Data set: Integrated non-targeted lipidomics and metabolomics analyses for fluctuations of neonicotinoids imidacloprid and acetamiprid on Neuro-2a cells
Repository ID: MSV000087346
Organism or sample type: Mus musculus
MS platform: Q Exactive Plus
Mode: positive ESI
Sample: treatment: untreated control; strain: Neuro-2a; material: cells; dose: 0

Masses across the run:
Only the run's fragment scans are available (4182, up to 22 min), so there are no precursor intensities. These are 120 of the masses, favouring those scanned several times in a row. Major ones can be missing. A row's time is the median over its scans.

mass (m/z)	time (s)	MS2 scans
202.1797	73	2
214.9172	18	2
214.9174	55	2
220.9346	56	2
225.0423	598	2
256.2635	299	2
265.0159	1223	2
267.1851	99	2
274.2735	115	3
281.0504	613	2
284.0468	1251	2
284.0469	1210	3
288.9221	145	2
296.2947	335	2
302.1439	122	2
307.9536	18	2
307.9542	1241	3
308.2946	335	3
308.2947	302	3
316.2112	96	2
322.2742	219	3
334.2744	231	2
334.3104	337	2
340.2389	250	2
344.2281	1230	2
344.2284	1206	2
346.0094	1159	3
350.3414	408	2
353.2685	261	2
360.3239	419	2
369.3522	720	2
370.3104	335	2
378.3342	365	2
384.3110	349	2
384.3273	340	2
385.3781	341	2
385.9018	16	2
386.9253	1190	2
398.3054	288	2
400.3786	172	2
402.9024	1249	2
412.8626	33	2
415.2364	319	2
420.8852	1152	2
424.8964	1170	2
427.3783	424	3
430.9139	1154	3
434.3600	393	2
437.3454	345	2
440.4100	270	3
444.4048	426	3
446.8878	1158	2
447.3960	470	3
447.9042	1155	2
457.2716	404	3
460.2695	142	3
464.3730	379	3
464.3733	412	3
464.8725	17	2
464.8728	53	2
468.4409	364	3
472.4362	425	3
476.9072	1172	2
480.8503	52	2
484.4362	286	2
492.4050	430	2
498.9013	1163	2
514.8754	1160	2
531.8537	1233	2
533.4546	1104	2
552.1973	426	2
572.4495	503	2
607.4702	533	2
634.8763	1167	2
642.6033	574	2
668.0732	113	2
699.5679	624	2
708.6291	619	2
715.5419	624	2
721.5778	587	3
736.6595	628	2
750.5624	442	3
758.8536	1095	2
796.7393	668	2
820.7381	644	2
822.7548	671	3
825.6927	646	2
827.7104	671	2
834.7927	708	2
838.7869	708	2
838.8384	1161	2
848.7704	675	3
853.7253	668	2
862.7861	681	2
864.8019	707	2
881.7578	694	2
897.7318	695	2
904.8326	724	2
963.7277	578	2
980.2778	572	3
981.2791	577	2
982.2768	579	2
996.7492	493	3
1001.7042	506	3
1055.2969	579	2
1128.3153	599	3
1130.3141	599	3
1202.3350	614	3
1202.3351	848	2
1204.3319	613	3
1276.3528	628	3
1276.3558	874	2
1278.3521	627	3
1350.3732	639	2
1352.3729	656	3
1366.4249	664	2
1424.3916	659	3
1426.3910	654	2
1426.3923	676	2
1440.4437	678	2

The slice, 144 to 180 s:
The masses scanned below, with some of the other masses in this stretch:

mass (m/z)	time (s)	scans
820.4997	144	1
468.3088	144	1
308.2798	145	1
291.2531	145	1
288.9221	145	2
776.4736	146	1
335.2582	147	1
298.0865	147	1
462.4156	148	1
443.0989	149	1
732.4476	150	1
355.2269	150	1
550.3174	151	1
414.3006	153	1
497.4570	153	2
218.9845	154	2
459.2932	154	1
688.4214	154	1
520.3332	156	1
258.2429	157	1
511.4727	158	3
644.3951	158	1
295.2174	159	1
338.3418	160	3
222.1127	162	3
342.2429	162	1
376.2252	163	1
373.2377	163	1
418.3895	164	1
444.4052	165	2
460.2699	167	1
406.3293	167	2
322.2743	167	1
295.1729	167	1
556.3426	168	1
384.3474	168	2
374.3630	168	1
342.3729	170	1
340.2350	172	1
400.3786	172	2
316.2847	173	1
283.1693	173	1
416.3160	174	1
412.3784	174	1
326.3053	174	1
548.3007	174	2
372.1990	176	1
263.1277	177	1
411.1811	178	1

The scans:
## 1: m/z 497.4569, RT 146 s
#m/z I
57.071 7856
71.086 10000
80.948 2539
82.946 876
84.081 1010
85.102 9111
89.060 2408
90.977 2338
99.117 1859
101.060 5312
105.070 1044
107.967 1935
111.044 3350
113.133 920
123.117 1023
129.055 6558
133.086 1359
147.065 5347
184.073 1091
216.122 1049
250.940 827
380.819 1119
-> By mass alone: 113.133 C8H17+, 111.044 C6H7O2+, 105.070 C8H9+, 101.060 C5H9O2+, 99.117 C7H15+, 89.060 C4H9O2+, 85.102 C6H13+, 84.081 C5H10N+, 71.086 C5H11+, 57.071 C4H9+. Often a marker: 89.060 (polyethylene glycol unit); isomers are possible.

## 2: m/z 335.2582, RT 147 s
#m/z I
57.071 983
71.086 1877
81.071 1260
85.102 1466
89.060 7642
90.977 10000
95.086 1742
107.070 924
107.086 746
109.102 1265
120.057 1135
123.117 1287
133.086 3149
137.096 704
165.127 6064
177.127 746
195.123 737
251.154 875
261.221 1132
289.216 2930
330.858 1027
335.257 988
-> Best ion formula, uncertain: C21H35O3+. Estimated probability 0.69.
Assigned peaks: 57.071 C4H9+ | 71.086 C5H11+ | 81.071 C6H9+ | 85.102 C6H13+ | 95.086 C7H11+ | 107.070 C4H11O3+ | 107.086 C8H11+ | 109.102 C8H13+ | 120.057 C8H8O+• | 137.096 C9H13O+ | 165.127 C11H17O+ | 177.127 C12H17O+ | 261.221 C18H29O+ (C3H6O2 lost) | 289.216 C19H29O2+ (C2H6O lost) | 335.257 precursor

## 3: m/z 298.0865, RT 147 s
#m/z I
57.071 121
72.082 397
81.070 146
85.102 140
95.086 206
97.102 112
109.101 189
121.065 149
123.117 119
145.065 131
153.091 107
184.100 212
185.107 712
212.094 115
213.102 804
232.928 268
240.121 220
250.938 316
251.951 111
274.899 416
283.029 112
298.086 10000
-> By mass alone: 109.101 C8H13+, 97.102 C7H13+, 95.086 C7H11+, 85.102 C6H13+, 81.070 C6H9+, 72.082 C4H10N+, 57.071 C4H9+.

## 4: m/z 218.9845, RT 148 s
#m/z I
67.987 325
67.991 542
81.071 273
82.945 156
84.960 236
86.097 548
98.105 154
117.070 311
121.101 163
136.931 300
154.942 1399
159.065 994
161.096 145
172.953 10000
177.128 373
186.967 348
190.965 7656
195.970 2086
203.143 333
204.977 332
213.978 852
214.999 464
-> Probably not a sample metabolite as such: iron adduct ion, FeC8H7N2O2+. Estimated probability 0.83.

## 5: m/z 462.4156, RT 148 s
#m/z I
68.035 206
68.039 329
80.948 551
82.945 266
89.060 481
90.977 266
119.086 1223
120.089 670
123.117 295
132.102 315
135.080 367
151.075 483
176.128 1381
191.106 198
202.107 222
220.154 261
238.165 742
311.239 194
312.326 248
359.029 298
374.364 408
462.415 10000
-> Best ion formula, uncertain: C26H56NO5+. Estimated probability 0.54.
Assigned peaks: 119.086 C9H11+ | 132.102 C6H14NO2+ | 135.080 C9H11O+ | 151.075 C9H11O2+ | 176.128 C8H18NO3+ | 220.154 C10H22NO4+ | 238.165 C10H24NO5+ | 312.326 C20H42NO+ | 374.364 C22H48NO3+ (C4H8O2 lost) | 462.415 precursor
Chance of each structure for C26H55NO5 [M+H]+: 2-[bis[2-(2-octoxyethoxy)ethyl]amino]ethanol, CCCCCCCCOCCOCCN(CCO)CCOCCOCCCCCCCC 0.08 | CCCCCCCCCCCCCCCCOCCOCCOCCOCCOCCN 0.07 | not listed 0.85

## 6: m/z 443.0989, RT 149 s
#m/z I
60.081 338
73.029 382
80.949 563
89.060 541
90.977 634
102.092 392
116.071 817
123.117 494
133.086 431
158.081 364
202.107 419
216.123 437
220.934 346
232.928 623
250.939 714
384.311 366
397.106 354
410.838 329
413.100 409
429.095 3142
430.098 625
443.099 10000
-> By mass alone: 133.086 C6H13O3+, 116.071 C5H10NO2+, 102.092 C5H12NO+, 89.060 C4H9O2+, 73.029 C3H5O2+, 60.081 C3H10N+. Often a marker: 89.060 (polyethylene glycol unit); isomers are possible.

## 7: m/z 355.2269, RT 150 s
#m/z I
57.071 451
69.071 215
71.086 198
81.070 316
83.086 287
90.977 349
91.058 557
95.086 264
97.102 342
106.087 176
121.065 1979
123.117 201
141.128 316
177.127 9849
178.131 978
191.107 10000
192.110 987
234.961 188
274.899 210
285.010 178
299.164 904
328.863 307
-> Ion C23H31O3+, likely [M+H]+ of C23H30O3; structure open. Estimated probability 0.95.
Assigned peaks: 57.071 C4H9+ | 121.065 C8H9O+ | 177.127 C12H17O+ | 191.107 C12H15O2+ | 299.164 C19H23O3+ (C4H8 lost)
Chance of each structure for C23H30O3 [M+H]+: Cc1cc(C(C)(C)C)cc(Cc2cc(C(C)(C)C)cc(C=O)c2O)c1O 0.14 | not listed 0.86

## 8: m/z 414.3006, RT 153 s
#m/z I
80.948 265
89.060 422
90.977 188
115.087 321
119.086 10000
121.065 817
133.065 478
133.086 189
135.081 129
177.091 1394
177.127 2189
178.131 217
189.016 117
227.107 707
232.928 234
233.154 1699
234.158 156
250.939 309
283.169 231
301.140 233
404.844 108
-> Best ion formula, uncertain: C26H40NO3+. Estimated probability 0.74.
Assigned peaks: 119.086 C9H11+ | 121.065 C8H9O+ | 133.065 C9H9O+ | 177.091 C11H13O2+ | 177.127 C12H17O+ | 227.107 C15H15O2+ | 233.154 C15H21O2+

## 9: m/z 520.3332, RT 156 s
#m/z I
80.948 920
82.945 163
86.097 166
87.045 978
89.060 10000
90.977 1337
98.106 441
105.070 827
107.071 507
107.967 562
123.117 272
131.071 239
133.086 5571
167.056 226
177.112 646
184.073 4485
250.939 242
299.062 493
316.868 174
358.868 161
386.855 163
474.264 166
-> By mass alone: 107.071 C4H11O3+, 105.070 C8H9+, 89.060 C4H9O2+, 87.045 C4H7O2+. Often a marker: 89.060 (polyethylene glycol unit); isomers are possible.

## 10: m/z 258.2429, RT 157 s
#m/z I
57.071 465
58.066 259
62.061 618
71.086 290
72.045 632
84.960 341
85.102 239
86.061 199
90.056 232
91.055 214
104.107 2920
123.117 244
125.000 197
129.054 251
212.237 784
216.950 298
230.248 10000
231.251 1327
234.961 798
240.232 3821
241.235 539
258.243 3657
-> Ion C15H32NO2+, likely [M+H]+ of C15H31NO2; structure open. Estimated probability 0.87.
Assigned peaks: 57.071 C4H9+ | 62.061 C2H8NO+ | 72.045 C3H6NO+ | 104.107 C5H14NO+ | 212.237 C14H30N+ (CH2O2 lost) | 230.248 C14H32NO+ (CO lost) | 240.232 C15H30NO+ (H2O lost) | 258.243 precursor

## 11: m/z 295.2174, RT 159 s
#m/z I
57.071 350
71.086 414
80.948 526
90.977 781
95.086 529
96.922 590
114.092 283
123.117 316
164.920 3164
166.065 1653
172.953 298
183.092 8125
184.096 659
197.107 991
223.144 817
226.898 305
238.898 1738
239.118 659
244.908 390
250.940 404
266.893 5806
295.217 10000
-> By mass alone: 95.086 C7H11+, 71.086 C5H11+.

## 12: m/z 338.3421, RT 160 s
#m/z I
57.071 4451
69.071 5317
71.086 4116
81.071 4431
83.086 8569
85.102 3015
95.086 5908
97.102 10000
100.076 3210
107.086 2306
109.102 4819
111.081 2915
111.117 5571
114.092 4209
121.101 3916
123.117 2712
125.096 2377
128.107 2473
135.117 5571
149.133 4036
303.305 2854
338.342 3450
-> FA 22:1 amide, C22H43NO, [M+H]+ (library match).
Assigned peaks: 57.071 C4H9+ | 69.071 C5H9+ | 71.086 C5H11+ | 81.071 C6H9+ | 83.086 C6H11+ | 85.102 C6H13+ | 95.086 C7H11+ | 97.102 C7H13+ | 100.076 C5H10NO+ | 107.086 C8H11+ | 109.102 C8H13+ | 111.081 C7H11O+ | 111.117 C8H15+ | 114.092 C6H12NO+ | 121.101 C9H13+ | 125.096 C8H13O+ | 128.107 C7H14NO+ | 135.117 C10H15+ | 149.133 C11H17+ | 303.305 C22H39+ (H2O + NH3 lost) | 338.342 precursor

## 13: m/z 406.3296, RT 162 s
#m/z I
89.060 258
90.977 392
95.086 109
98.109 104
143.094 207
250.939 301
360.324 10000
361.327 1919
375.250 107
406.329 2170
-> Composition C23H45NNaO3+; not identified further. This ion alone may not settle the call. Estimated probability 0.97.
Assigned peaks: 360.324 C22H43NNaO+ (CH2O2 lost) | 406.329 precursor

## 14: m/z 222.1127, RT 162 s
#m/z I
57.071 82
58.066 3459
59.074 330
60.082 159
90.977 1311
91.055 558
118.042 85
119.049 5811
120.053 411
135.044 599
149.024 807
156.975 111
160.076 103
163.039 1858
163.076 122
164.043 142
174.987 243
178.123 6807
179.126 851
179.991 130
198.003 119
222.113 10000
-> Composition C12H16NO3+; not identified further. Estimated probability 1.00.
Assigned peaks: 58.066 C3H8N+ | 91.055 C7H7+ | 119.049 C8H7O+ | 135.044 C8H7O2+ (C4H9NO lost) | 149.024 C8H5O3+ (C4H11N lost) | 163.039 C9H7O3+ (C3H9N lost) | 178.123 C11H16NO+ (CO2 lost) | 222.113 precursor
Chance of each structure for C12H16NO3 [M]+: C[N+](C)(C)CC(=O)c1ccc(C(=O)O)cc1 (in silico) 0.09 | C[N+](C)(C)C(C(=O)O)C(=O)c1ccccc1 (in silico) 0.07 | not listed 0.84

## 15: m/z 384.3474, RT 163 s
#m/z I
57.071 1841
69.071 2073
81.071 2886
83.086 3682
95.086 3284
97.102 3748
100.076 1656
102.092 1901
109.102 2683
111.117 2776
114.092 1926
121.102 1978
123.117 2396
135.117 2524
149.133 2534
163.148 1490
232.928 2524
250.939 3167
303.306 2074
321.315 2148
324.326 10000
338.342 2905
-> Composition C23H46NO3+; not identified further. Estimated probability 0.99.
Assigned peaks: 57.071 C4H9+ | 69.071 C5H9+ | 81.071 C6H9+ | 83.086 C6H11+ | 95.086 C7H11+ | 97.102 C7H13+ | 100.076 C5H10NO+ | 102.092 C5H12NO+ | 109.102 C8H13+ | 111.117 C8H15+ | 114.092 C6H12NO+ | 121.102 C9H13+ | 135.117 C10H15+ | 149.133 C11H17+ | 163.148 C12H19+ | 303.306 C22H39+ | 321.315 C22H41O+ (CH5NO2 lost) | 324.326 C21H42NO+ (C2H4O2 lost) | 338.342 C22H44NO+ (CH2O2 lost)

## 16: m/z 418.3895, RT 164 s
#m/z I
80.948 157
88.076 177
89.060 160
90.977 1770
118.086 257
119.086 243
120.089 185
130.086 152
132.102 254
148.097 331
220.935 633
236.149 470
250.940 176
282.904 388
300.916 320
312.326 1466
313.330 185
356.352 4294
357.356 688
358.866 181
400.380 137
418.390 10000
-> By mass alone: 148.097 C6H14NO3+, 119.086 C9H11+, 118.086 C5H12NO2+.

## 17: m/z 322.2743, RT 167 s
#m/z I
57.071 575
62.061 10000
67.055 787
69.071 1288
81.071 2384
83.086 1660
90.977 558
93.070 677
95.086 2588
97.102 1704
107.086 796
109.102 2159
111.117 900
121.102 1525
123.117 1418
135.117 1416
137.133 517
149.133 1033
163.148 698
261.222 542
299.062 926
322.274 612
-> Tentatively the lipid NAE 18:3 (C20H35NO2, [M+H]+). Estimated probability 0.95.
Assigned peaks: 57.071 C4H9+ | 62.061 C2H8NO+ | 67.055 C5H7+ | 69.071 C5H9+ | 81.071 C6H9+ | 83.086 C6H11+ | 93.070 C7H9+ | 95.086 C7H11+ | 97.102 C7H13+ | 107.086 C8H11+ | 109.102 C8H13+ | 111.117 C8H15+ | 121.102 C9H13+ | 135.117 C10H15+ | 137.133 C10H17+ | 149.133 C11H17+ | 163.148 C12H19+ | 261.222 C18H29O+ (C2H7NO lost) | 322.274 precursor

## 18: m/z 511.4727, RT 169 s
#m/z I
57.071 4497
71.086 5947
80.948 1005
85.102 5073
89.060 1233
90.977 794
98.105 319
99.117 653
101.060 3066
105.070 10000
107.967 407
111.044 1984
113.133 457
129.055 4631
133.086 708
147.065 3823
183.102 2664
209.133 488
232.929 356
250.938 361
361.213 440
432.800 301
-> Composition C32H63O4+; not identified further. Estimated probability 0.92.
Assigned peaks: 57.071 C4H9+ | 71.086 C5H11+ | 85.102 C6H13+ | 99.117 C7H15+ | 101.060 C5H9O2+ | 105.070 C8H9+ | 111.044 C6H7O2+ | 113.133 C8H17+ | 129.055 C6H9O3+ | 147.065 C6H11O4+ | 183.102 C10H15O3+

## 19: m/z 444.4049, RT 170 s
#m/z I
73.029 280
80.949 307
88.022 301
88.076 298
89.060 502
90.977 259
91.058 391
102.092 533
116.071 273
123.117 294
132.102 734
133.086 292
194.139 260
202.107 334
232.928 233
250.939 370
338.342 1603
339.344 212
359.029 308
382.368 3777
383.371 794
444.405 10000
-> Ion C26H54NO4+, likely [M]+ of C26H54NO4; structure open. Estimated probability 0.76.
Assigned peaks: 73.029 C3H5O2+ | 88.076 C4H10NO+ | 102.092 C5H12NO+ | 116.071 C5H10NO2+ | 132.102 C6H14NO2+ | 194.139 C8H20NO4+ | 338.342 C22H44NO+ | 382.368 C24H48NO2+ (C2H6O2 lost) | 444.405 precursor
Chance of each structure: CCCCCCCCC=CCCCCCCCCN(CCOCCO)CCOCCO as [M+H]+ 0.13 | CCCCCCCCC=CCCCCCCCC[N+](CCO)(CCO)CCOCCO as [M]+ (in silico) 0.11 | not listed 0.76

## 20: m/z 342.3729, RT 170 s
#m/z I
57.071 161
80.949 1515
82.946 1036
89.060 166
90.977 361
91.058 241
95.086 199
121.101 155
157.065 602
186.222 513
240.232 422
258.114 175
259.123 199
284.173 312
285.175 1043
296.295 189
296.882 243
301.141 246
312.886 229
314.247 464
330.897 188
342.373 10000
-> By mass alone: 121.101 C9H13+, 95.086 C7H11+, 89.060 C4H9O2+, 57.071 C4H9+.

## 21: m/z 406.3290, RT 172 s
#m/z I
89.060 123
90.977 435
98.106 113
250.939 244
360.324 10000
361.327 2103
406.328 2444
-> Composition C23H45NNaO3+; not identified further. This ion alone may not settle the call. Estimated probability 0.97.
Assigned peaks: 360.324 C22H43NNaO+ (CH2O2 lost) | 406.328 precursor

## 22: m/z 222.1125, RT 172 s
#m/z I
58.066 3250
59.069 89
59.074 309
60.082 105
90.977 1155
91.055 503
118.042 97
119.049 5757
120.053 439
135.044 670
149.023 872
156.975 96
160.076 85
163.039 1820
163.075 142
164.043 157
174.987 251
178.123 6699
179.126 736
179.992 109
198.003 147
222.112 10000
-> Composition C12H16NO3+; not identified further. Estimated probability 1.00.
Assigned peaks: 58.066 C3H8N+ | 91.055 C7H7+ | 119.049 C8H7O+ | 135.044 C8H7O2+ (C4H9NO lost) | 149.023 C8H5O3+ (C4H11N lost) | 163.039 C9H7O3+ (C3H9N lost) | 178.123 C11H16NO+ (CO2 lost) | 222.112 precursor
Chance of each structure for C12H16NO3 [M]+: C[N+](C)(C)CC(=O)c1ccc(C(=O)O)cc1 (in silico) 0.09 | C[N+](C)(C)C(C(=O)O)C(=O)c1ccccc1 (in silico) 0.07 | not listed 0.84

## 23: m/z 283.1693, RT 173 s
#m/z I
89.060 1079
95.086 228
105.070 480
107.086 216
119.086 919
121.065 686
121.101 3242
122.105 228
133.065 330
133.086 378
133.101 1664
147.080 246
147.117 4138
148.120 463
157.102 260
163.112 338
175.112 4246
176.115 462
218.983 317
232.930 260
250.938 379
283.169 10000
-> Composition C19H23O2+; not identified further. Estimated probability 1.00.
Assigned peaks: 95.086 C7H11+ | 105.070 C8H9+ | 107.086 C8H11+ | 119.086 C9H11+ | 121.065 C8H9O+ | 121.101 C9H13+ | 133.065 C9H9O+ | 133.101 C10H13+ | 147.080 C10H11O+ | 147.117 C11H15+ | 157.102 C12H13+ | 163.112 C11H15O+ | 175.112 C12H15O+ | 283.169 precursor

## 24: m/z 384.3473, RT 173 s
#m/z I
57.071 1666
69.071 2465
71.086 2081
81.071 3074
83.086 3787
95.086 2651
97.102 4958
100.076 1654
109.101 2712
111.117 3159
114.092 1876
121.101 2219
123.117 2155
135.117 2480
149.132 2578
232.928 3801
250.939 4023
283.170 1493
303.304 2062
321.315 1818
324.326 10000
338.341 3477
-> Composition C23H46NO3+; not identified further. Estimated probability 0.99.
Assigned peaks: 57.071 C4H9+ | 69.071 C5H9+ | 71.086 C5H11+ | 81.071 C6H9+ | 83.086 C6H11+ | 95.086 C7H11+ | 97.102 C7H13+ | 100.076 C5H10NO+ | 109.101 C8H13+ | 111.117 C8H15+ | 114.092 C6H12NO+ | 121.101 C9H13+ | 135.117 C10H15+ | 149.132 C11H17+ | 324.326 C21H42NO+ (C2H4O2 lost)

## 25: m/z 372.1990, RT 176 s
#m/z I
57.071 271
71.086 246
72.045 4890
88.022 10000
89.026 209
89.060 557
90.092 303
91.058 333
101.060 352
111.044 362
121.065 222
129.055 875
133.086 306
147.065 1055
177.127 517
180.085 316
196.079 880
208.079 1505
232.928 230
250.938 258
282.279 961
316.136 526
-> Ion C22H30NO2S+, likely [M+H]+ of C22H29NO2S; structure open. Estimated probability 0.93.
Assigned peaks: 72.045 C3H6NO+ | 88.022 C3H6NS+ | 177.127 C12H17O+ | 196.079 C10H14NOS+ | 208.079 C11H14NOS+

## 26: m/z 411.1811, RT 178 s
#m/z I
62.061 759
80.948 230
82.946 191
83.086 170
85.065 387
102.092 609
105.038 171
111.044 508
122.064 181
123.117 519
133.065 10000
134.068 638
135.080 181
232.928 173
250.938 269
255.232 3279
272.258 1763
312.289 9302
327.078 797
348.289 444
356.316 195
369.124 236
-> By mass alone: 111.044 C6H7O2+, 102.092 C5H12NO+, 62.061 C2H8NO+.

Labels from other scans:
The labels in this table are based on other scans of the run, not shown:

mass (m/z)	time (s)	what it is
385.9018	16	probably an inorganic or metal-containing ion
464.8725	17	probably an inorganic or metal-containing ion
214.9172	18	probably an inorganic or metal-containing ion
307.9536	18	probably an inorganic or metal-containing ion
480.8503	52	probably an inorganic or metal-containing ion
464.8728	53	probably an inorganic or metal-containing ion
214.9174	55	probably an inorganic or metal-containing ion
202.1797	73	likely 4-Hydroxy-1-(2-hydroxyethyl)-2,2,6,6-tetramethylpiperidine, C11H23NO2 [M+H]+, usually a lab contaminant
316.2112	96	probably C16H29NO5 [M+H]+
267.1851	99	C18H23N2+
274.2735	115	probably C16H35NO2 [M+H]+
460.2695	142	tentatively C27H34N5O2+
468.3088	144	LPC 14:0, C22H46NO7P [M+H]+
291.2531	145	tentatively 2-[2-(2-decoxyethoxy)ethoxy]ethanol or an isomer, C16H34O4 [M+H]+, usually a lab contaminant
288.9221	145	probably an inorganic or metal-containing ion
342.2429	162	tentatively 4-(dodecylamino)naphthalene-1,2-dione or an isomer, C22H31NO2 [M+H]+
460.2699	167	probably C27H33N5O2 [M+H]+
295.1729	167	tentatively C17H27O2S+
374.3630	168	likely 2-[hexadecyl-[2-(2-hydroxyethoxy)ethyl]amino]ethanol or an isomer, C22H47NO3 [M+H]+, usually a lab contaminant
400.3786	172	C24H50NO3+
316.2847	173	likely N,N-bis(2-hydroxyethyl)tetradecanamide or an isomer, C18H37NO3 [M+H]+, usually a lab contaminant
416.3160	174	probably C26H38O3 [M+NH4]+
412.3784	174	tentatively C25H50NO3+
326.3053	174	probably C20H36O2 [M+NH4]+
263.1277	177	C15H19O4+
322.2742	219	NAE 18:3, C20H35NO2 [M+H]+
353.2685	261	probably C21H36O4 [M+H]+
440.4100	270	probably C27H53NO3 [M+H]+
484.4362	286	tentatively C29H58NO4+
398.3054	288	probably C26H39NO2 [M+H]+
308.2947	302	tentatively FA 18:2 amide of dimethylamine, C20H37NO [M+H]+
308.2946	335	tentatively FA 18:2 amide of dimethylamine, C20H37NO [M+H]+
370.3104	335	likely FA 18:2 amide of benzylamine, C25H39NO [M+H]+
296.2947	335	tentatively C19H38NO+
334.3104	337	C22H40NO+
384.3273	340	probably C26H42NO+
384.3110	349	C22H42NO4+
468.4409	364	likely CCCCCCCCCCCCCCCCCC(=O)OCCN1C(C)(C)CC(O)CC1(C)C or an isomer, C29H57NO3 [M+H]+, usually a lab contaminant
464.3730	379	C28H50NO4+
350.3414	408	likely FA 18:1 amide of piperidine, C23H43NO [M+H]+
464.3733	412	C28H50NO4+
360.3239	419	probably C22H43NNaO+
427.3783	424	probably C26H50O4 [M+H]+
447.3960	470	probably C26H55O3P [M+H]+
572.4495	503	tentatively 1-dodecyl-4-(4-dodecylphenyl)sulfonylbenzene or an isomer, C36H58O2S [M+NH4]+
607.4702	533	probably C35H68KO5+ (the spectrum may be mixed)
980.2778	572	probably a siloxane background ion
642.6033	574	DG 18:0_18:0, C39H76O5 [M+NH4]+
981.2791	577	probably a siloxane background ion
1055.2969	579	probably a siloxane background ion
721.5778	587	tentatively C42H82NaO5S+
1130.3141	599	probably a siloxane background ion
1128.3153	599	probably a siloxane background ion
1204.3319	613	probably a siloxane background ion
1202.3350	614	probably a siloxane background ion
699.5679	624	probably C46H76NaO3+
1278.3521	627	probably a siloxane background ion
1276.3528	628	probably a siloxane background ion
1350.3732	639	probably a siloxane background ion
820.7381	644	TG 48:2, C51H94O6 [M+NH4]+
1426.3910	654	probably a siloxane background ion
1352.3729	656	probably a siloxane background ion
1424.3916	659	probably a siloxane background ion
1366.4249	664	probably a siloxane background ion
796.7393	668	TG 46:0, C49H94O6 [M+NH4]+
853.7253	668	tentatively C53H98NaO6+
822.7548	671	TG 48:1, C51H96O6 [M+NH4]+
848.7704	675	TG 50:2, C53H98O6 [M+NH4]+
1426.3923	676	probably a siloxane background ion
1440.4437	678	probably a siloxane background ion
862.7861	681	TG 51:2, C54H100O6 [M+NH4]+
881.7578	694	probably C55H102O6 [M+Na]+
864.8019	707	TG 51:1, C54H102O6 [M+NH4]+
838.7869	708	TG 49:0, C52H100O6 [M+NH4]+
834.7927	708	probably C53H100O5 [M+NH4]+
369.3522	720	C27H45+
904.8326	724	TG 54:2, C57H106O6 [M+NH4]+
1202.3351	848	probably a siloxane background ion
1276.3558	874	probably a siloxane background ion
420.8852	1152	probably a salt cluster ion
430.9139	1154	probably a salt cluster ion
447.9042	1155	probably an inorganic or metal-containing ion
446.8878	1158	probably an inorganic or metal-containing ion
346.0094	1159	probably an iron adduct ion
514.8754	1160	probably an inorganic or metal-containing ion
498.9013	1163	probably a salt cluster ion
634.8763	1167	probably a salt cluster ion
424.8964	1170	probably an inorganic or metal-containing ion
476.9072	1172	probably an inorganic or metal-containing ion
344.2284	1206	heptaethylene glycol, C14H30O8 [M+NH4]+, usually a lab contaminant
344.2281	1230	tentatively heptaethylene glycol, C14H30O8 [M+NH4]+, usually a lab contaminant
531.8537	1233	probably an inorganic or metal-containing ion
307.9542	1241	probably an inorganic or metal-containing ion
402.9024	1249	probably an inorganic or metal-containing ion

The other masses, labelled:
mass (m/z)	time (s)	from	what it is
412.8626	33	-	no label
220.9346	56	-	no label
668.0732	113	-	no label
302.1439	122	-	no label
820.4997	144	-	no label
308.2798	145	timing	probably [M+NH4]+ of the molecule that gives 291.2531 (tentatively 2-[2-(2-decoxyethoxy)ethoxy]ethanol or an isomer), usually a lab contaminant
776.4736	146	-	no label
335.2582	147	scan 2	tentatively C21H35O3+
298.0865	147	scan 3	no label
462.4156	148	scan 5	tentatively C26H56NO5+
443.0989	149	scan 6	no label
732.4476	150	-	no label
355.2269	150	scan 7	probably C23H30O3 [M+H]+
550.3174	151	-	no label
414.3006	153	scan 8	tentatively C26H40NO3+
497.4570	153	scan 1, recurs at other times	no label (perhaps background, or a peak's tail)
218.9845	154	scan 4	probably an iron adduct ion
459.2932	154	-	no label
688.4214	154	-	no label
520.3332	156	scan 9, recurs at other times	no label (perhaps background, or a peak's tail)
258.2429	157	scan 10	probably C15H31NO2 [M+H]+
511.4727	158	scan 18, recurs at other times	C32H63O4+ (perhaps background, or a peak's tail)
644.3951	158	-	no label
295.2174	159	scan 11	no label
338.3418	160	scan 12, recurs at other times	putatively FA 22:1 amide, C22H43NO [M+H]+, usually a lab contaminant (perhaps background, or a peak's tail)
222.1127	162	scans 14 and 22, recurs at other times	C12H16NO3+ (perhaps background, or a peak's tail)
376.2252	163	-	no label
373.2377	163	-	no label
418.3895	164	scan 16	no label
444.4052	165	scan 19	probably C26H54NO4 [M]+
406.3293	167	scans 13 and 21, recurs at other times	probably C23H45NNaO3+ (perhaps background, or a peak's tail)
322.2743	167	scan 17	tentatively NAE 18:3, C20H35NO2 [M+H]+
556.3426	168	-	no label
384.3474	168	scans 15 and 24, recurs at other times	C23H46NO3+ (perhaps background, or a peak's tail)
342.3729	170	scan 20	no label
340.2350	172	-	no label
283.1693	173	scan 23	C19H23O2+
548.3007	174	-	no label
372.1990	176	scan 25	probably C22H29NO2S [M+H]+
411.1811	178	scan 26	no label
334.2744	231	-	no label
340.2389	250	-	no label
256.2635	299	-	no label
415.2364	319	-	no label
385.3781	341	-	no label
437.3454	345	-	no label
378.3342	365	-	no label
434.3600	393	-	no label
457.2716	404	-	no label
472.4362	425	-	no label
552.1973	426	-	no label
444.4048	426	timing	probably [M+NH4]+ of the molecule that gives 427.3783 (C26H50O4)
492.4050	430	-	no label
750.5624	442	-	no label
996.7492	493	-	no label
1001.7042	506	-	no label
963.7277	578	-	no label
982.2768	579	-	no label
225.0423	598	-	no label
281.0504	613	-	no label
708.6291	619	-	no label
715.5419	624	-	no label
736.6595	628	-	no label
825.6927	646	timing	probably [M+Na]+ of the molecule that gives 820.7381 (TG 48:2)
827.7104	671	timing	probably [M+Na]+ of the molecule that gives 822.7548 (TG 48:1)
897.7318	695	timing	probably [M+K]+ of the molecule that gives 881.7578 (C55H102O6)
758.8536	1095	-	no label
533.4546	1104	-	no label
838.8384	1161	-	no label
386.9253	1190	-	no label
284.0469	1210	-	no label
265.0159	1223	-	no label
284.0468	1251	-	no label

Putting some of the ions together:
- At 145 s, 2 masses probably come from one molecule, tentatively 2-[2-(2-decoxyethoxy)ethoxy]ethanol or an isomer (C16H34O4), usually a lab contaminant: 291.2531 [M+H]+ and 308.2798 [M+NH4]+.
- At 424 s, 2 masses probably come from one molecule, C26H50O4: 427.3783 [M+H]+ and 444.4048 [M+NH4]+.
- At 644 s, 2 masses probably come from one molecule, TG 48:2 (C51H94O6): 820.7381 [M+NH4]+ and 825.6927 [M+Na]+.
- At 671 s, 2 masses probably come from one molecule, TG 48:1 (C51H96O6): 822.7548 [M+NH4]+ and 827.7104 [M+Na]+.
- At 694 s, 2 masses probably come from one molecule, C55H102O6: 881.7578 [M+Na]+ and 897.7318 [M+K]+.